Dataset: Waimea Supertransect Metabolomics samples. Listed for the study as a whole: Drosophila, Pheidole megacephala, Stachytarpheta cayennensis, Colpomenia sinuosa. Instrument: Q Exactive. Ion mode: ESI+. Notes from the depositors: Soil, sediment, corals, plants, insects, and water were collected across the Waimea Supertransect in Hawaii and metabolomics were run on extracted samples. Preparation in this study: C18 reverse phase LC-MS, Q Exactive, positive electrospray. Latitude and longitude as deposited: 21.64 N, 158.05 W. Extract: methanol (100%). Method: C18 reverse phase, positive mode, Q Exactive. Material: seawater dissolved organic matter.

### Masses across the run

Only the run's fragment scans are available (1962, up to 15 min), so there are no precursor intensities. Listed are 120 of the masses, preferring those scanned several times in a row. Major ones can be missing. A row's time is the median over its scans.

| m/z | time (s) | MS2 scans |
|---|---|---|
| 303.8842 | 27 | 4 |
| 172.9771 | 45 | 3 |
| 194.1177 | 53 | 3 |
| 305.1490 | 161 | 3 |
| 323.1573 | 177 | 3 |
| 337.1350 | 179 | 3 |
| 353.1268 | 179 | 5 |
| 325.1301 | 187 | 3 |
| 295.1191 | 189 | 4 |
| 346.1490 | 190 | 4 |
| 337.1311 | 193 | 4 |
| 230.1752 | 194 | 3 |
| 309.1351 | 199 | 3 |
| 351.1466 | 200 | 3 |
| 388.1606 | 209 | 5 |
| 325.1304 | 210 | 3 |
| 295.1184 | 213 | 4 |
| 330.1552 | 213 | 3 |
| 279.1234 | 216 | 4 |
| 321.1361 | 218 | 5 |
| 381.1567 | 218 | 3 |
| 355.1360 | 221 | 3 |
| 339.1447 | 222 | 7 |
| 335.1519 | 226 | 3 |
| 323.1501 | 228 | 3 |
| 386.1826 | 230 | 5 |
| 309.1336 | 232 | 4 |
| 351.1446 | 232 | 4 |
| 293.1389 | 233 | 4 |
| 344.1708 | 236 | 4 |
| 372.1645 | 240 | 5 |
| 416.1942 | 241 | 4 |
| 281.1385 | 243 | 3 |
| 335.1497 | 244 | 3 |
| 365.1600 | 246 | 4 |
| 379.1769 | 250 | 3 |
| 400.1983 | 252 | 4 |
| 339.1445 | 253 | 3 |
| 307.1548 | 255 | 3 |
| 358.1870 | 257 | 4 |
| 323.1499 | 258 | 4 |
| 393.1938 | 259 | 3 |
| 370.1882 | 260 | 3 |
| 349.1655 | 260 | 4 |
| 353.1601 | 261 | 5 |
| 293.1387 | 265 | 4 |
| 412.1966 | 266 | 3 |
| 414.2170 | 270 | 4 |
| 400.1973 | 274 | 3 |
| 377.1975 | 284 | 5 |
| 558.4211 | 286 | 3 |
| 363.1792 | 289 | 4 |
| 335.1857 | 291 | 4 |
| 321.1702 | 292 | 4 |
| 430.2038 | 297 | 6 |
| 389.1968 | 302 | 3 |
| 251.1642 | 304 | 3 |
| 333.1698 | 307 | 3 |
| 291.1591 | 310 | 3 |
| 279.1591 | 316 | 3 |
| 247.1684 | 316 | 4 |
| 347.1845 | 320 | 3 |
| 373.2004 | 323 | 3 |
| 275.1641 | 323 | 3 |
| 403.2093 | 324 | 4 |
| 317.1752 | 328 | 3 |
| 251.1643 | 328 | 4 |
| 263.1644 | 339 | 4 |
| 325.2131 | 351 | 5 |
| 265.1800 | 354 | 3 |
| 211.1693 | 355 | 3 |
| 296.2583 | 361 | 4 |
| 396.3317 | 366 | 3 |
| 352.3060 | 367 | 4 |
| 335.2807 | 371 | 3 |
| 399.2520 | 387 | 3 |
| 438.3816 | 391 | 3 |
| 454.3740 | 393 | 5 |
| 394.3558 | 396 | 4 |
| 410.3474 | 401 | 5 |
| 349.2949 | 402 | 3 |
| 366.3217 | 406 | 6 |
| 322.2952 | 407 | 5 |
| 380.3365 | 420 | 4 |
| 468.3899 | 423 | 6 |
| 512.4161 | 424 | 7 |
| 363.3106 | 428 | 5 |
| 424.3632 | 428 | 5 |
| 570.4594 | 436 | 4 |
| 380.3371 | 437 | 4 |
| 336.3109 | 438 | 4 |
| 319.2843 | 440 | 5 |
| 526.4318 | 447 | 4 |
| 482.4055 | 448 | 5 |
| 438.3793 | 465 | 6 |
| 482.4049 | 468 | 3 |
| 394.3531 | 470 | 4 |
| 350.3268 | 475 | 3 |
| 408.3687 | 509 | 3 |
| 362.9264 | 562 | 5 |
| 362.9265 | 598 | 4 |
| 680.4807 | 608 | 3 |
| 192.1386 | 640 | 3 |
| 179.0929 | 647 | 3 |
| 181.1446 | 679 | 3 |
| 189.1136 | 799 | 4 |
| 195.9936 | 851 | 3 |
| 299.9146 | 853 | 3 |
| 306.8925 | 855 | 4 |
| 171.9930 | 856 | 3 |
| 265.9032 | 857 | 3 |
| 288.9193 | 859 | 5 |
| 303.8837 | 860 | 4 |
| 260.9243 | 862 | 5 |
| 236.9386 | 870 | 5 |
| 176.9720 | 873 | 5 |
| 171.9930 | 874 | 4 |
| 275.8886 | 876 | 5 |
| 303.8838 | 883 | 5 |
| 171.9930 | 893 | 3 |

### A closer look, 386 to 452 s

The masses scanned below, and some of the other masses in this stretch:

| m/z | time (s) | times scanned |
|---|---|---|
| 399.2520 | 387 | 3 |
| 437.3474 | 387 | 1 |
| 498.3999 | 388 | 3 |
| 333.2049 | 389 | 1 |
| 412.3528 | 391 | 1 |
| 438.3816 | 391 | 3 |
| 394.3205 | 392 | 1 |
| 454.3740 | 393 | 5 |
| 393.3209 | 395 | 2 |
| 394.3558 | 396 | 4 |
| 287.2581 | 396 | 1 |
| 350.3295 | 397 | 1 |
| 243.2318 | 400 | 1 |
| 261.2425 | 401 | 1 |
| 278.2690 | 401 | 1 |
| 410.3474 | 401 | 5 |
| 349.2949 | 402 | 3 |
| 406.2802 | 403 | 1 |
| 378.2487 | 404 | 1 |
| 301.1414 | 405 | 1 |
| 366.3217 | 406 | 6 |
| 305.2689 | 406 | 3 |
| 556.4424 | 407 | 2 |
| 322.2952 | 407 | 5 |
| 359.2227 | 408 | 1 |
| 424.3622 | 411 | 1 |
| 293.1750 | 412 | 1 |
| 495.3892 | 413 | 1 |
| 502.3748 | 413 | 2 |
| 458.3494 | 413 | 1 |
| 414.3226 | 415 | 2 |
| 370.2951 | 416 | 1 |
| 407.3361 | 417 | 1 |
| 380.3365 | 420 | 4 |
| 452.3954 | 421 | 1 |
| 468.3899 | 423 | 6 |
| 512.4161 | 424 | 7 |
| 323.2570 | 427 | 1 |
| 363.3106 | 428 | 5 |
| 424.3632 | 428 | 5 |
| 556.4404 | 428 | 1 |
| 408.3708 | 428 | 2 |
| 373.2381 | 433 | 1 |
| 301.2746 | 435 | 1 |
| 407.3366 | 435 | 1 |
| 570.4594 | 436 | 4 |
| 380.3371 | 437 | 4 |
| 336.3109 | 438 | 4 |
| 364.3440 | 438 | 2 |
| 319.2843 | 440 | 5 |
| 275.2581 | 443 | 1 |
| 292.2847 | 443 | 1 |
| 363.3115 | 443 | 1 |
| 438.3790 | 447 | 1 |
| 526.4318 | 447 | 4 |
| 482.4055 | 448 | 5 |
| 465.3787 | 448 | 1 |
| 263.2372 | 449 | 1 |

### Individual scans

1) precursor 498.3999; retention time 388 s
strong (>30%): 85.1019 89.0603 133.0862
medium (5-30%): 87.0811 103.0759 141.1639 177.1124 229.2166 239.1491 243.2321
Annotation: Tentatively CCCCCCCCCCCOCCOCCOCCOCCOCCOCCOCCO or a related isomer (C25H52O8, [M+NH4]+). Estimated probability 0.50.
Peak formulas, by exact mass:
  85.1019 C6H13+
  87.0811 C5H11O+
  89.0603 C4H9O2+
  103.0759 C5H11O2+
  133.0862 C6H13O3+
  141.1639 C10H21+
  177.1124 C8H17O4+
  229.2166 C14H29O2+
  239.1491 C10H23O6+
  243.2321 C15H31O2+

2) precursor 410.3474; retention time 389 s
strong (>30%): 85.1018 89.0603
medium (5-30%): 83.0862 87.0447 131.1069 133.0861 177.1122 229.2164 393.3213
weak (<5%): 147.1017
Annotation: Tentatively 2-[2-[2-[2-(2-undecoxyethoxy)ethoxy]ethoxy]ethoxy]ethanol, CCCCCCCCCCCOCCOCCOCCOCCOCCO or a related isomer (C21H44O6, [M+NH4]+). Estimated probability 0.51.
Peak formulas, by exact mass:
  83.0862 C6H11+
  85.1018 C6H13+
  87.0447 C4H7O2+
  131.1069 C7H15O2+
  393.3213 C21H45O6+ loss of NH3

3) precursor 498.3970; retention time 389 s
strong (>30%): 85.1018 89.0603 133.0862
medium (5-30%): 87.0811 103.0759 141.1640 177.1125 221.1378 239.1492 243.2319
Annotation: Tentatively CCCCCCCCCCCOCCOCCOCCOCCOCCOCCOCCO or a related isomer (C25H52O8, [M+NH4]+). Estimated probability 0.50. Likely class: Organooxygen compounds.
Peak formulas, by exact mass:
  85.1018 C6H13+
  87.0811 C5H11O+
  89.0603 C4H9O2+
  103.0759 C5H11O2+
  133.0862 C6H13O3+
  141.1640 C10H21+
  177.1125 C8H17O4+
  239.1492 C10H23O6+
  243.2319 C15H31O2+

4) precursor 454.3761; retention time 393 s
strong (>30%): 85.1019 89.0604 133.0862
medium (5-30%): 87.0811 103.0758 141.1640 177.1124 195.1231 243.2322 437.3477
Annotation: Tentatively CCCCCCCCCCCOCCOCCOCCOCCOCCOCCO or a related isomer (C23H48O7, [M+NH4]+). Estimated probability 0.51.
Peak formulas, by exact mass:
  85.1019 C6H13+
  87.0811 C5H11O+
  89.0604 C4H9O2+
  103.0758 C5H11O2+
  133.0862 C6H13O3+
  141.1640 C10H21+
  177.1124 C8H17O4+
  195.1231 C8H19O5+
  243.2322 C15H31O2+
  437.3477 C23H49O7+ loss of NH3

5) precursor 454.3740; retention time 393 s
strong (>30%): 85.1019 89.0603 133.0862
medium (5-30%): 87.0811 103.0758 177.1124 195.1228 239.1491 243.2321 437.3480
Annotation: Tentatively CCCCCCCCCCCOCCOCCOCCOCCOCCOCCO or a related isomer (C23H48O7, [M+NH4]+). Estimated probability 0.51. Likely class: Organooxygen compounds.
Peak formulas, by exact mass:
  85.1019 C6H13+
  87.0811 C5H11O+
  89.0603 C4H9O2+
  103.0758 C5H11O2+
  133.0862 C6H13O3+
  177.1124 C8H17O4+
  195.1228 C8H19O5+
  239.1491 C10H23O6+
  243.2321 C15H31O2+
  437.3480 C23H49O7+ loss of NH3

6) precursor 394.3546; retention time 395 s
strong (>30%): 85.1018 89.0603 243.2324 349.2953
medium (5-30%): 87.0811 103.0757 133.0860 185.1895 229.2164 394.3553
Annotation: Likely formula C21H44O5 ([M+NH4]+, ion C21H48NO5+). This scan alone may not settle the call. Estimated probability 0.76.
Peak formulas, by exact mass:
  85.1018 C6H13+
  87.0811 C5H11O+
  103.0757 C5H11O2+
  349.2953 C19H41O5+ loss of C2H7N
  394.3553 precursor

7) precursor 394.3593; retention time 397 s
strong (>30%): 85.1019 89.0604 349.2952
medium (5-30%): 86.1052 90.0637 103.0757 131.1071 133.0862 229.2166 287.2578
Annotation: By mass alone: 131.1071 C7H15O2+, 103.0757 C5H11O2+, 89.0604 C4H9O2+, 85.1019 C6H13+.

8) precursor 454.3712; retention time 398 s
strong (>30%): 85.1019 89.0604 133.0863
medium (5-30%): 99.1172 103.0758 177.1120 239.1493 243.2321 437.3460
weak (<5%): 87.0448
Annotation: Tentatively CCCCCCCCCCCOCCOCCOCCOCCOCCOCCO or a related isomer (C23H48O7, [M+NH4]+). Estimated probability 0.51.
Peak formulas, by exact mass:
  85.1019 C6H13+
  87.0448 C4H7O2+
  89.0604 C4H9O2+
  99.1172 C7H15+
  103.0758 C5H11O2+
  133.0863 C6H13O3+
  177.1120 C8H17O4+
  239.1493 C10H23O6+
  243.2321 C15H31O2+

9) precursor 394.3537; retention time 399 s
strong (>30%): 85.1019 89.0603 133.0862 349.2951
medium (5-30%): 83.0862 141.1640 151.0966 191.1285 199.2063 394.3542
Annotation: Ion formula probably C21H48NO5+. This scan alone may not settle the call. Estimated probability 0.66.
Peak formulas, by exact mass:
  83.0862 C6H11+
  85.1019 C6H13+
  141.1640 C10H21+
  151.0966 C6H15O4+
  191.1285 C9H19O4+
  199.2063 C13H27O+
  349.2951 C19H41O5+ loss of C2H7N
  394.3542 precursor

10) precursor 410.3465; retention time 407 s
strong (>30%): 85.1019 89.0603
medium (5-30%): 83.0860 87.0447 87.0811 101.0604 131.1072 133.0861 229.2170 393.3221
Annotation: Tentatively 2-[2-[2-[2-(2-undecoxyethoxy)ethoxy]ethoxy]ethoxy]ethanol, CCCCCCCCCCCOCCOCCOCCOCCOCCO or a related isomer (C21H44O6, [M+NH4]+). Estimated probability 0.50.
Peak formulas, by exact mass:
  83.0860 C6H11+
  85.1019 C6H13+
  87.0447 C4H7O2+
  87.0811 C5H11O+
  101.0604 C5H9O2+
  131.1072 C7H15O2+
  393.3221 C21H45O6+ loss of NH3

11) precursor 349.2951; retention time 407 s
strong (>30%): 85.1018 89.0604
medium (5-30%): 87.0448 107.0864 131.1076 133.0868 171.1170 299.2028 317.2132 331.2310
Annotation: Likely formula C19H40O5 ([M+H]+, ion C19H41O5+). Estimated probability 0.92. Likely class: Organooxygen compounds.
Peak formulas, by exact mass:
  85.1018 C6H13+
  87.0448 C4H7O2+
  107.0864 C8H11+
  131.1076 C7H15O2+
Structure candidates for C19H40O5 [M+H]+, most likely first:
  CCCCCCCCCCOCCOCCOCCOCC(C)O (in silico) 0.08
  CCCCCCCCCCOCC(C)OCCOCCOCCO (in silico) 0.03
  CCCCCCCCCCOCCOCCOCCOCCCO (in silico) 0.03
  not listed 0.86

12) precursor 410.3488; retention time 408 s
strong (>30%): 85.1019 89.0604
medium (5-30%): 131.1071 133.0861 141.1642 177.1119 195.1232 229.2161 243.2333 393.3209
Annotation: Tentatively 2-[2-[2-[2-(2-undecoxyethoxy)ethoxy]ethoxy]ethoxy]ethanol, CCCCCCCCCCCOCCOCCOCCOCCOCCO or a related isomer (C21H44O6, [M+NH4]+). Estimated probability 0.50. Likely class: Organooxygen compounds.
Peak formulas, by exact mass:
  85.1019 C6H13+
  131.1071 C7H15O2+
  141.1642 C10H21+
  195.1232 C8H19O5+
  393.3209 C21H45O6+ loss of NH3

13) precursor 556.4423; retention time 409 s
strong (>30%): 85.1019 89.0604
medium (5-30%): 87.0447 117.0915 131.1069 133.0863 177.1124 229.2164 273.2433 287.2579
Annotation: Tentatively Octaethylene glycol monododecyl ether, CCCCCCCCCCCCOCCOCCOCCOCCOCCOCCOCCOCCO or a related isomer (C28H58O9, [M+NH4]+). Estimated probability 0.51. Likely class: Organooxygen compounds.
Peak formulas, by exact mass:
  85.1019 C6H13+
  87.0447 C4H7O2+
  89.0604 C4H9O2+
  117.0915 C6H13O2+
  131.1069 C7H15O2+
  133.0863 C6H13O3+
  177.1124 C8H17O4+
  229.2164 C14H29O2+
  273.2433 C16H33O3+
  287.2579 C17H35O3+

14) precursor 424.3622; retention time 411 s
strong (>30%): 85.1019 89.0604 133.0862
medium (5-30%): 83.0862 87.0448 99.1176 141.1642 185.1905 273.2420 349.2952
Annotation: Likely Laureth-5, CCCCCCCCCCCCOCCOCCOCCOCCOCCO or a close isomer (C22H46O6, [M+NH4]+). Estimated probability 0.70.
Peak formulas, by exact mass:
  83.0862 C6H11+
  85.1019 C6H13+
  87.0448 C4H7O2+
  99.1176 C7H15+
  141.1642 C10H21+
  185.1905 C12H25O+
  349.2952 C19H41O5+ loss of C3H9NO

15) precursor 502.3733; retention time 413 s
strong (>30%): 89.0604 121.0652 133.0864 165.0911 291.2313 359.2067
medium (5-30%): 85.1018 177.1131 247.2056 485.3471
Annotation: Likely formula C27H48O7 ([M+NH4]+, ion C27H52NO7+). Estimated probability 1.00. Likely class: Benzene and substituted derivatives.
Peak formulas, by exact mass:
  85.1018 C6H13+
  121.0652 C8H9O+
  165.0911 C10H13O2+
  247.2056 C17H27O+
  359.2067 C18H31O7+ loss of C9H21N
  485.3471 C27H49O7+ loss of NH3
Structure candidates for C27H48O7 [M+NH4]+, most likely first:
  CCCCCCC(C)(C)c1ccc(OCCOCCOCCOCCOCCOCCO)cc1 0.21
  CCCCCCCCCc1ccc(OCCOCCOCCOCCOCCOCCO)cc1 0.14
  not listed 0.65

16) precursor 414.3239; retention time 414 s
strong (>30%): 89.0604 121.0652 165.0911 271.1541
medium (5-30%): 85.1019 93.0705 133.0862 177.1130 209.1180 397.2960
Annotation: Likely formula C23H40O5 ([M+NH4]+, ion C23H44NO5+). Estimated probability 1.00.
Peak formulas, by exact mass:
  85.1019 C6H13+
  93.0705 C7H9+
  121.0652 C8H9O+
  165.0911 C10H13O2+
  209.1180 C12H17O3+
  271.1541 C14H23O5+ loss of C9H21N
  397.2960 C23H41O5+ loss of NH3

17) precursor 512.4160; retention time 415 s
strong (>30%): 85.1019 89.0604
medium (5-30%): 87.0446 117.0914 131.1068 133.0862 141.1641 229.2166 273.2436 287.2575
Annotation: Tentatively Dodecylheptaglycol, CCCCCCCCCCCCOCCOCCOCCOCCOCCOCCOCCO or a related isomer (C26H54O8, [M+NH4]+). Estimated probability 0.51. Likely class: Organooxygen compounds.
Peak formulas, by exact mass:
  85.1019 C6H13+
  87.0446 C4H7O2+
  89.0604 C4H9O2+
  117.0914 C6H13O2+
  131.1068 C7H15O2+
  133.0862 C6H13O3+
  141.1641 C10H21+
  229.2166 C14H29O2+
  273.2436 C16H33O3+

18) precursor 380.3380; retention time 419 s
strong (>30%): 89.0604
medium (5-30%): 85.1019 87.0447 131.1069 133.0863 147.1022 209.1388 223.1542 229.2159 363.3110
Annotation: Likely 3,6,9,12-Tetraoxatetracosan-1-ol, CCCCCCCCCCCCOCCOCCOCCOCCO or a close isomer (C20H42O5, [M+NH4]+). Estimated probability 0.90. Likely class: Organooxygen compounds.
Peak formulas, by exact mass:
  85.1019 C6H13+
  87.0447 C4H7O2+
  131.1069 C7H15O2+
  147.1022 C7H15O3+
  209.1388 C9H21O5+ loss of C11H25N
  223.1542 C10H23O5+ loss of C10H23N
  363.3110 C20H43O5+ loss of NH3
Structure candidates for C20H42O5 [M+NH4]+, most likely first:
  3,6,9,12-Tetraoxatetracosan-1-ol, CCCCCCCCCCCCOCCOCCOCCOCCO 0.29
  CCCCCCCCCCOCCOCCOCC(C)OCC(C)O (in silico) 0.07
  not listed 0.64

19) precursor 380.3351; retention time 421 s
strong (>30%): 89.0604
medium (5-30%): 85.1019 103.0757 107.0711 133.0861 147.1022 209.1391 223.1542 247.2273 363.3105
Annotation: Likely 3,6,9,12-Tetraoxatetracosan-1-ol, CCCCCCCCCCCCOCCOCCOCCOCCO or a close isomer (C20H42O5, [M+NH4]+). Estimated probability 0.87.
Peak formulas, by exact mass:
  85.1019 C6H13+
  103.0757 C5H11O2+
  107.0711 C4H11O3+
  147.1022 C7H15O3+
  209.1391 C9H21O5+ loss of C11H25N
  223.1542 C10H23O5+ loss of C10H23N
  247.2273 C14H31O3+ loss of C6H15NO2
  363.3105 C20H43O5+ loss of NH3
Structure candidates for C20H42O5 [M+NH4]+, most likely first:
  3,6,9,12-Tetraoxatetracosan-1-ol, CCCCCCCCCCCCOCCOCCOCCOCCO 0.28
  CCCCCCCCCCOCCOCCOCC(C)OCC(C)O (in silico) 0.07
  not listed 0.65

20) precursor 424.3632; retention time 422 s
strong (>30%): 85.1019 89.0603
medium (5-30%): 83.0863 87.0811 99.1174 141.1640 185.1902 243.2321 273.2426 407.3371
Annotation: Likely Laureth-5, CCCCCCCCCCCCOCCOCCOCCOCCOCCO or a close isomer (C22H46O6, [M+NH4]+). Estimated probability 0.71. Likely class: Organooxygen compounds.
Peak formulas, by exact mass:
  83.0863 C6H11+
  85.1019 C6H13+
  87.0811 C5H11O+
  99.1174 C7H15+
  141.1640 C10H21+
  185.1902 C12H25O+
  407.3371 C22H47O6+ loss of NH3

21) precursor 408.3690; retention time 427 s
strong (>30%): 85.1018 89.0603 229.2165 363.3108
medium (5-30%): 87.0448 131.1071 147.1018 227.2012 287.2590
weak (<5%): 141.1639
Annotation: Ion formula probably C22H50NO5+. Estimated probability 0.62.
Peak formulas, by exact mass:
  85.1018 C6H13+
  87.0448 C4H7O2+
  131.1071 C7H15O2+
  141.1639 C10H21+
  147.1018 C7H15O3+
  363.3108 C20H43O5+ loss of C2H7N
Structure candidates for C22H46O5 [M+NH4]+, most likely first:
  1-[2-[2-[2-(2-ethoxyethoxy)ethoxy]ethoxy]ethoxy]dodecane, CCCCCCCCCCCCOCCOCCOCCOCCOCC 0.09
  2-[2-[2-(2-tetradecoxyethoxy)ethoxy]ethoxy]ethanol, CCCCCCCCCCCCCCOCCOCCOCCOCCO 0.05
  not listed 0.86

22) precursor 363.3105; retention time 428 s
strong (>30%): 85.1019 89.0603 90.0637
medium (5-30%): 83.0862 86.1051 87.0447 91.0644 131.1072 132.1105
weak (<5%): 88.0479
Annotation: Tentatively 3,6,9,12-Tetraoxatetracosan-1-ol, CCCCCCCCCCCCOCCOCCOCCOCCO or a related isomer (C20H42O5, [M+H]+). This scan alone may not settle the call. Estimated probability 0.55.
Peak formulas, by exact mass:
  83.0862 C6H11+
  85.1019 C6H13+
  87.0447 C4H7O2+
  131.1072 C7H15O2+
Structure candidates for C20H42O5 [M+H]+, most likely first:
  3,6,9,12-Tetraoxatetracosan-1-ol, CCCCCCCCCCCCOCCOCCOCCOCCO 0.27
  2-[2-[2-[2-(3-methylundecoxy)ethoxy]ethoxy]ethoxy]ethanol, CCCCCCCCC(C)CCOCCOCCOCCOCCO 0.03
  not listed 0.70

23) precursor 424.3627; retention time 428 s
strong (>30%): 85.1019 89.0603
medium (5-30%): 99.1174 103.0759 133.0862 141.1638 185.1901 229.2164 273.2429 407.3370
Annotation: Likely Laureth-5, CCCCCCCCCCCCOCCOCCOCCOCCOCCO or a close isomer (C22H46O6, [M+NH4]+). Estimated probability 0.71. Likely class: Organooxygen compounds.
Peak formulas, by exact mass:
  85.1019 C6H13+
  99.1174 C7H15+
  103.0759 C5H11O2+
  141.1638 C10H21+
  185.1901 C12H25O+
  229.2164 C14H29O2+
  407.3370 C22H47O6+ loss of NH3

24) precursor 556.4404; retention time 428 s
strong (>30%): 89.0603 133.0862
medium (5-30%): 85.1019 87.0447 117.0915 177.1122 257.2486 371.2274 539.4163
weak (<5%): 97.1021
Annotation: Tentatively Octaethylene glycol monododecyl ether, CCCCCCCCCCCCOCCOCCOCCOCCOCCOCCOCCOCCO or a related isomer (C28H58O9, [M+NH4]+). Estimated probability 0.58.
Peak formulas, by exact mass:
  85.1019 C6H13+
  87.0447 C4H7O2+
  89.0603 C4H9O2+
  117.0915 C6H13O2+
  133.0862 C6H13O3+
  177.1122 C8H17O4+
  257.2486 C16H33O2+
  371.2274 C16H35O9+ loss of C12H27N
  539.4163 C28H59O9+ loss of NH3

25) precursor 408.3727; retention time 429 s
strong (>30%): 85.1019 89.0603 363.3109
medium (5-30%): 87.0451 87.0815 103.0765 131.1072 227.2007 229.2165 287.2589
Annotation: By mass alone: 131.1072 C7H15O2+, 103.0765 C5H11O2+, 89.0603 C4H9O2+, 87.0815 C5H11O+, 87.0451 C4H7O2+, 85.1019 C6H13+.

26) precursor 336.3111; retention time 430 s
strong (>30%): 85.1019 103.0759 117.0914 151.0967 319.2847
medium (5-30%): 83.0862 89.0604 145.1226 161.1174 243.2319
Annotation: Tentatively Triethylene Glycol Monododecyl Ether, CCCCCCCCCCCCOCCOCCOCCO or a related isomer (C18H38O4, [M+NH4]+). Estimated probability 0.70.
Peak formulas, by exact mass:
  83.0862 C6H11+
  85.1019 C6H13+
  103.0759 C5H11O2+
  117.0914 C6H13O2+
  145.1226 C8H17O2+
  151.0967 C6H15O4+ loss of C12H27N
  161.1174 C8H17O3+
  243.2319 C15H31O2+
  319.2847 C18H39O4+ loss of NH3

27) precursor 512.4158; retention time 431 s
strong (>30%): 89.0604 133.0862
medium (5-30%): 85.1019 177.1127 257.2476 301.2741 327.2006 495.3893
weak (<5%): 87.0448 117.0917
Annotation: Likely Dodecylheptaglycol, CCCCCCCCCCCCOCCOCCOCCOCCOCCOCCOCCO or a close isomer (C26H54O8, [M+NH4]+). Estimated probability 0.70. Likely class: Organooxygen compounds.
Peak formulas, by exact mass:
  85.1019 C6H13+
  87.0448 C4H7O2+
  89.0604 C4H9O2+
  117.0917 C6H13O2+
  133.0862 C6H13O3+
  177.1127 C8H17O4+
  257.2476 C16H33O2+
  495.3893 C26H55O8+ loss of NH3

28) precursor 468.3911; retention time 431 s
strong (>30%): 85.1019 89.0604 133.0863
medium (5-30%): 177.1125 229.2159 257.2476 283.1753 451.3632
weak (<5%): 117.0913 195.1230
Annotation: Likely formula C24H50O7 ([M+NH4]+, ion C24H54NO7+). Estimated probability 0.82.
Peak formulas, by exact mass:
  85.1019 C6H13+
  117.0913 C6H13O2+
  195.1230 C8H19O5+
  257.2476 C16H33O2+
  283.1753 C12H27O7+ loss of C12H27N
  451.3632 C24H51O7+ loss of NH3
Structure candidates for C24H50O7 [M+NH4]+, most likely first:
  Hexaethylene glycol monododecyl ether, CCCCCCCCCCCCOCCOCCOCCOCCOCCOCCO 0.38
  CCCCCCCCCCC(C)OCCOCCOCCOCCOCCOCCO (in silico) 0.05
  not listed 0.57

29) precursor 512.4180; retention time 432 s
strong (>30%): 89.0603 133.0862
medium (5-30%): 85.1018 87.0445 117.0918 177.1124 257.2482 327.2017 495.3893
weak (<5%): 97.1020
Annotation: Tentatively Dodecylheptaglycol, CCCCCCCCCCCCOCCOCCOCCOCCOCCOCCOCCO or a related isomer (C26H54O8, [M+NH4]+). Estimated probability 0.69. Likely class: Organooxygen compounds.
Peak formulas, by exact mass:
  85.1018 C6H13+
  87.0445 C4H7O2+
  89.0603 C4H9O2+
  97.1020 C7H13+
  117.0918 C6H13O2+
  133.0862 C6H13O3+
  177.1124 C8H17O4+
  257.2482 C16H33O2+
  327.2017 C14H31O8+ loss of C12H27N
  495.3893 C26H55O8+ loss of NH3

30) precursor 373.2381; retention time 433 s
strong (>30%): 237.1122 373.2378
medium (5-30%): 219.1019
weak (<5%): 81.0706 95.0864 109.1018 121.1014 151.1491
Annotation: Likely formula C23H32O4 ([M+H]+, ion C23H33O4+). Estimated probability 0.77.
Peak formulas, by exact mass:
  219.1019 C13H15O3+ loss of C10H18O
  237.1122 C13H17O4+ loss of C10H16
  373.2378 precursor

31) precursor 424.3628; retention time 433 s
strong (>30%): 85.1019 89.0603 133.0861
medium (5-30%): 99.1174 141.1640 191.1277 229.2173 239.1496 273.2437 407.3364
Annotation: Likely Laureth-5, CCCCCCCCCCCCOCCOCCOCCOCCOCCO or a close isomer (C22H46O6, [M+NH4]+). Estimated probability 0.70. Likely class: Organooxygen compounds.
Peak formulas, by exact mass:
  85.1019 C6H13+
  99.1174 C7H15+
  141.1640 C10H21+
  191.1277 C9H19O4+
  229.2173 C14H29O2+
  239.1496 C10H23O6+ loss of C12H27N
  407.3364 C22H47O6+ loss of NH3

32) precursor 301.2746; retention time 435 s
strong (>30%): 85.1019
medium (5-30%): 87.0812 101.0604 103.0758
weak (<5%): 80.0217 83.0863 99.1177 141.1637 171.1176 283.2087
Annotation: Likely formula C18H36O3 ([M+H]+, ion C18H37O3+). Estimated probability 0.74.
Peak formulas, by exact mass:
  83.0863 C6H11+
  85.1019 C6H13+
  87.0812 C5H11O+
  101.0604 C5H9O2+
  103.0758 C5H11O2+ loss of C13H26O

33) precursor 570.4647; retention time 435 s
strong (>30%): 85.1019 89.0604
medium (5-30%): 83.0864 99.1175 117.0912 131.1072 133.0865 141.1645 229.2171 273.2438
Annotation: By mass alone: 141.1645 C10H21+, 133.0865 C6H13O3+, 131.1072 C7H15O2+, 99.1175 C7H15+, 89.0604 C4H9O2+, 85.1019 C6H13+, 83.0864 C6H11+.

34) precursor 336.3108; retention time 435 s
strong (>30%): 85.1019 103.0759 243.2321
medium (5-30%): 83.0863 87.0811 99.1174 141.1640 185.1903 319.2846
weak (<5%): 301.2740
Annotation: Tentatively Triethylene Glycol Monododecyl Ether, CCCCCCCCCCCCOCCOCCOCCO or a related isomer (C18H38O4, [M+NH4]+). Estimated probability 0.60.
Peak formulas, by exact mass:
  83.0863 C6H11+
  85.1019 C6H13+
  87.0811 C5H11O+
  99.1174 C7H15+
  103.0759 C5H11O2+
  141.1640 C10H21+
  243.2321 C15H31O2+
  319.2846 C18H39O4+ loss of NH3

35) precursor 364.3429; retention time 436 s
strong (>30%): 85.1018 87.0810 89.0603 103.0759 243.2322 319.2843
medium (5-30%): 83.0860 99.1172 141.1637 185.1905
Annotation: Ion formula probably C20H46NO4+. Estimated probability 0.82.
Peak formulas, by exact mass:
  83.0860 C6H11+
  85.1018 C6H13+
  87.0810 C5H11O+
  99.1172 C7H15+
  103.0759 C5H11O2+
  141.1637 C10H21+
  185.1905 C12H25O+
  319.2843 C18H39O4+ loss of C2H7N

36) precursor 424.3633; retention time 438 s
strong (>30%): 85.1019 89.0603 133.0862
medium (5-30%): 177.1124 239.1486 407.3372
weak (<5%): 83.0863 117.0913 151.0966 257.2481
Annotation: Likely Laureth-5, CCCCCCCCCCCCOCCOCCOCCOCCOCCO or a close isomer (C22H46O6, [M+NH4]+). Estimated probability 0.81.
Peak formulas, by exact mass:
  83.0863 C6H11+
  85.1019 C6H13+
  117.0913 C6H13O2+
  151.0966 C6H15O4+
  407.3372 C22H47O6+ loss of NH3

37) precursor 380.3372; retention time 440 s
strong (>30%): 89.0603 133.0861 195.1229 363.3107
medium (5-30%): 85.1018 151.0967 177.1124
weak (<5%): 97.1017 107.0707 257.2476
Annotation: Likely 3,6,9,12-Tetraoxatetracosan-1-ol, CCCCCCCCCCCCOCCOCCOCCOCCO or a close isomer (C20H42O5, [M+NH4]+). Estimated probability 0.83. Likely class: Organooxygen compounds.
Peak formulas, by exact mass:
  85.1018 C6H13+
  107.0707 C4H11O3+
  151.0967 C6H15O4+
  195.1229 C8H19O5+ loss of C12H27N
  363.3107 C20H43O5+ loss of NH3

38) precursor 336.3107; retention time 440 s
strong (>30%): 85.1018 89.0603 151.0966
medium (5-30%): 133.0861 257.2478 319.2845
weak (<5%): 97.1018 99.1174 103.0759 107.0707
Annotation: Likely Triethylene Glycol Monododecyl Ether, CCCCCCCCCCCCOCCOCCOCCO or a close isomer (C18H38O4, [M+NH4]+). Estimated probability 0.72.
Peak formulas, by exact mass:
  85.1018 C6H13+
  99.1174 C7H15+
  107.0707 C4H11O3+
  151.0966 C6H15O4+ loss of C12H27N
  257.2478 C16H33O2+
  319.2845 C18H39O4+ loss of NH3

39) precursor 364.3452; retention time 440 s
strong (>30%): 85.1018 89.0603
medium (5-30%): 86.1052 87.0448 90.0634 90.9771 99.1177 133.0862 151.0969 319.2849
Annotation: By mass alone: 99.1177 C7H15+, 89.0603 C4H9O2+, 87.0448 C4H7O2+, 85.1018 C6H13+.

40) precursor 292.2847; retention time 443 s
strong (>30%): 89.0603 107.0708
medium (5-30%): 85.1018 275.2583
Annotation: Tentatively 2-(2-dodecoxyethoxy)ethanol, CCCCCCCCCCCCOCCOCCO or a related isomer (C16H34O3, [M+NH4]+). Estimated probability 0.54.
Peak formulas, by exact mass:
  85.1018 C6H13+
  107.0708 C4H11O3+ loss of C12H27N
  275.2583 C16H35O3+ loss of NH3

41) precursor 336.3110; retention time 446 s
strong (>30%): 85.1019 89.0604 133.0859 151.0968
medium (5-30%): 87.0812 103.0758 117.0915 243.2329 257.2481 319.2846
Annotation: Tentatively Triethylene Glycol Monododecyl Ether, CCCCCCCCCCCCOCCOCCOCCO or a related isomer (C18H38O4, [M+NH4]+). Estimated probability 0.70. Likely class: Organooxygen compounds.
Peak formulas, by exact mass:
  85.1019 C6H13+
  87.0812 C5H11O+
  103.0758 C5H11O2+
  117.0915 C6H13O2+
  151.0968 C6H15O4+ loss of C12H27N
  243.2329 C15H31O2+
  257.2481 C16H33O2+
  319.2846 C18H39O4+ loss of NH3

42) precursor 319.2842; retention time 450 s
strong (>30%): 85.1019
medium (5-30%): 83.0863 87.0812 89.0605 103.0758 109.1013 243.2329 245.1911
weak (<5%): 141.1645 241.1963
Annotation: Appears at about the same time as scan 38, and the two masses fit one molecule, C18H38O4, as [M+NH4]+ there and [M+H]+ here. Tentatively Triethylene Glycol Monododecyl Ether, CCCCCCCCCCCCOCCOCCOCCO or a related isomer (C18H38O4, [M+H]+). Estimated probability 0.55.
Peak formulas, by exact mass:
  83.0863 C6H11+
  85.1019 C6H13+
  87.0812 C5H11O+
  103.0758 C5H11O2+
  109.1013 C8H13+
  141.1645 C10H21+ loss of C8H18O4
  243.2329 C15H31O2+ loss of C3H8O2

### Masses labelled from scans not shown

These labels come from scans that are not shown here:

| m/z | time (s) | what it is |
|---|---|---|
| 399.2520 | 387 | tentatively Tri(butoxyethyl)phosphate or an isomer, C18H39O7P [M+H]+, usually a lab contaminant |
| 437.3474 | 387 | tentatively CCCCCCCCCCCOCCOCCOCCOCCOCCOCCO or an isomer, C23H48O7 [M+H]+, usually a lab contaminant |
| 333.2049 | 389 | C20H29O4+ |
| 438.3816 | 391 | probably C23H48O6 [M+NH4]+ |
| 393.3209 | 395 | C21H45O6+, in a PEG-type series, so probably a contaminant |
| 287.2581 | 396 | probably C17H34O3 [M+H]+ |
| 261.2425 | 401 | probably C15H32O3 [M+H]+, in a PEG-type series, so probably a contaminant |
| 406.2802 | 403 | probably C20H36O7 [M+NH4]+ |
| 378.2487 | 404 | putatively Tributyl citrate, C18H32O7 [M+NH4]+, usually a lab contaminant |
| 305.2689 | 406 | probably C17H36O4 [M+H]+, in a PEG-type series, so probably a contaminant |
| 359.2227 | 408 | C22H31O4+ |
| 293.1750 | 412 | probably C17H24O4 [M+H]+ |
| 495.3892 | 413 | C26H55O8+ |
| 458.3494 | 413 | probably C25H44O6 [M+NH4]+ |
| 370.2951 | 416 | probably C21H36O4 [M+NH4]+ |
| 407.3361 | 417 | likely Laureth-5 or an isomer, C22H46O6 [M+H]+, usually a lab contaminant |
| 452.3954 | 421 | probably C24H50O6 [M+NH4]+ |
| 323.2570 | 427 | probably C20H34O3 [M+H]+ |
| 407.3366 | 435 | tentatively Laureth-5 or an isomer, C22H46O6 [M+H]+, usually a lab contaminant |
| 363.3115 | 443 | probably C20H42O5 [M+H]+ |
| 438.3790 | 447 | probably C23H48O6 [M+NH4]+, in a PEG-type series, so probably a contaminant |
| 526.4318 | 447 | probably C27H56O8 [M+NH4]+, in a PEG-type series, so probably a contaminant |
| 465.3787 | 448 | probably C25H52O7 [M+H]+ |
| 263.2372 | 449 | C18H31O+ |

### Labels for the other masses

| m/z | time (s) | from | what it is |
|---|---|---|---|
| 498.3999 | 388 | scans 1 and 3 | tentatively CCCCCCCCCCCOCCOCCOCCOCCOCCOCCOCCO or an isomer, C25H52O8 [M+NH4]+, usually a lab contaminant |
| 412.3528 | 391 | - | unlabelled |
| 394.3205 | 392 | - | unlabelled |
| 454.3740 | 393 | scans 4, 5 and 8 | tentatively CCCCCCCCCCCOCCOCCOCCOCCOCCOCCO or an isomer, C23H48O7 [M+NH4]+, usually a lab contaminant |
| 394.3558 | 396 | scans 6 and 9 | probably C21H44O5 [M+NH4]+ |
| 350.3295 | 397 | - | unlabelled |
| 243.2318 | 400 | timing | probably [M+H-H2O]+ of the molecule that gives 261.2425 (C15H32O3), in a PEG-type series, so probably a contaminant |
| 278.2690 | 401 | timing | probably [M+NH4]+ of the molecule that gives 261.2425 (C15H32O3), in a PEG-type series, so probably a contaminant |
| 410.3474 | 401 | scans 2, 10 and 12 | tentatively 2-[2-[2-[2-(2-undecoxyethoxy)ethoxy]ethoxy]ethoxy]ethanol or an isomer, C21H44O6 [M+NH4]+, usually a lab contaminant |
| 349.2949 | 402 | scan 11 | probably C19H40O5 [M+H]+, in a PEG-type series, so probably a contaminant |
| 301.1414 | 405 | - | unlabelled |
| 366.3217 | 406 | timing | probably [M+NH4]+ of the molecule that gives 349.2949 (C19H40O5), in a PEG-type series, so probably a contaminant |
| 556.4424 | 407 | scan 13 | tentatively Octaethylene glycol monododecyl ether or an isomer, C28H58O9 [M+NH4]+, usually a lab contaminant |
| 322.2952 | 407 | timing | probably [M+NH4]+ of the molecule that gives 305.2689 (C17H36O4), in a PEG-type series, so probably a contaminant |
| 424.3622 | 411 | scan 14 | likely Laureth-5 or an isomer, C22H46O6 [M+NH4]+, usually a lab contaminant |
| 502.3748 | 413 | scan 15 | probably C27H48O7 [M+NH4]+ |
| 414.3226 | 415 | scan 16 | probably C23H40O5 [M+NH4]+ |
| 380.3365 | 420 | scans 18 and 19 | likely 3,6,9,12-Tetraoxatetracosan-1-ol or an isomer, C20H42O5 [M+NH4]+, usually a lab contaminant |
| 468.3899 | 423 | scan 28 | probably C24H50O7 [M+NH4]+, in a PEG-type series, so probably a contaminant |
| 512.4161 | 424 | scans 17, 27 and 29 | likely Dodecylheptaglycol or an isomer, C26H54O8 [M+NH4]+, usually a lab contaminant |
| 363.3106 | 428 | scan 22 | tentatively 3,6,9,12-Tetraoxatetracosan-1-ol or an isomer, C20H42O5 [M+H]+, usually a lab contaminant |
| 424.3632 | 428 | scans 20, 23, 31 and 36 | likely Laureth-5 or an isomer, C22H46O6 [M+NH4]+, usually a lab contaminant |
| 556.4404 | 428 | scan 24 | tentatively Octaethylene glycol monododecyl ether or an isomer, C28H58O9 [M+NH4]+, usually a lab contaminant |
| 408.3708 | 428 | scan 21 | tentatively C22H50NO5+ |
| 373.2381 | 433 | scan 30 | probably C23H32O4 [M+H]+ |
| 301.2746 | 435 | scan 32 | probably C18H36O3 [M+H]+ |
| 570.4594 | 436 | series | probably an ethoxylated polymer, in a series 44.026 Da apart in neutral mass |
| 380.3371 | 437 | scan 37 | likely 3,6,9,12-Tetraoxatetracosan-1-ol or an isomer, C20H42O5 [M+NH4]+, usually a lab contaminant |
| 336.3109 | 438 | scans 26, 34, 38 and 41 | likely Triethylene Glycol Monododecyl Ether or an isomer, C18H38O4 [M+NH4]+, usually a lab contaminant |
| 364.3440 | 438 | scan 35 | tentatively C20H46NO4+ |
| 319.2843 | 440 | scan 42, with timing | probably [M+H]+ of the molecule that gives 336.3109 (likely Triethylene Glycol Monododecyl Ether or an isomer), usually a lab contaminant |
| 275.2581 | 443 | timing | probably [M+H]+ of the molecule that gives 292.2847 (tentatively 2-(2-dodecoxyethoxy)ethanol or an isomer), usually a lab contaminant |
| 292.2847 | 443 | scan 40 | tentatively 2-(2-dodecoxyethoxy)ethanol or an isomer, C16H34O3 [M+NH4]+, usually a lab contaminant |
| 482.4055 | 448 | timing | probably [M+NH4]+ of the molecule that gives 465.3787 (C25H52O7) |

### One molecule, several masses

- At 401 s, 3 masses probably come from one molecule, C15H32O3, in a PEG-type series, so probably a contaminant: 261.2425 [M+H]+, 278.2690 [M+NH4]+ and 243.2318 [M+H-H2O]+.
- At 402 s, 2 masses probably come from one molecule, C19H40O5, in a PEG-type series, so probably a contaminant: 349.2949 [M+H]+ and 366.3217 [M+NH4]+.
- At 406 s, 2 masses probably come from one molecule, C17H36O4, in a PEG-type series, so probably a contaminant: 305.2689 [M+H]+ and 322.2952 [M+NH4]+.
- At 438 s, 2 masses probably come from one molecule, likely Triethylene Glycol Monododecyl Ether or an isomer (C18H38O4), usually a lab contaminant: 336.3109 [M+NH4]+ and 319.2843 [M+H]+.
- At 443 s, 2 masses probably come from one molecule, tentatively 2-(2-dodecoxyethoxy)ethanol or an isomer (C16H34O3), usually a lab contaminant: 292.2847 [M+NH4]+ and 275.2581 [M+H]+.
- At 448 s, 2 masses probably come from one molecule, C25H52O7: 465.3787 [M+H]+ and 482.4055 [M+NH4]+.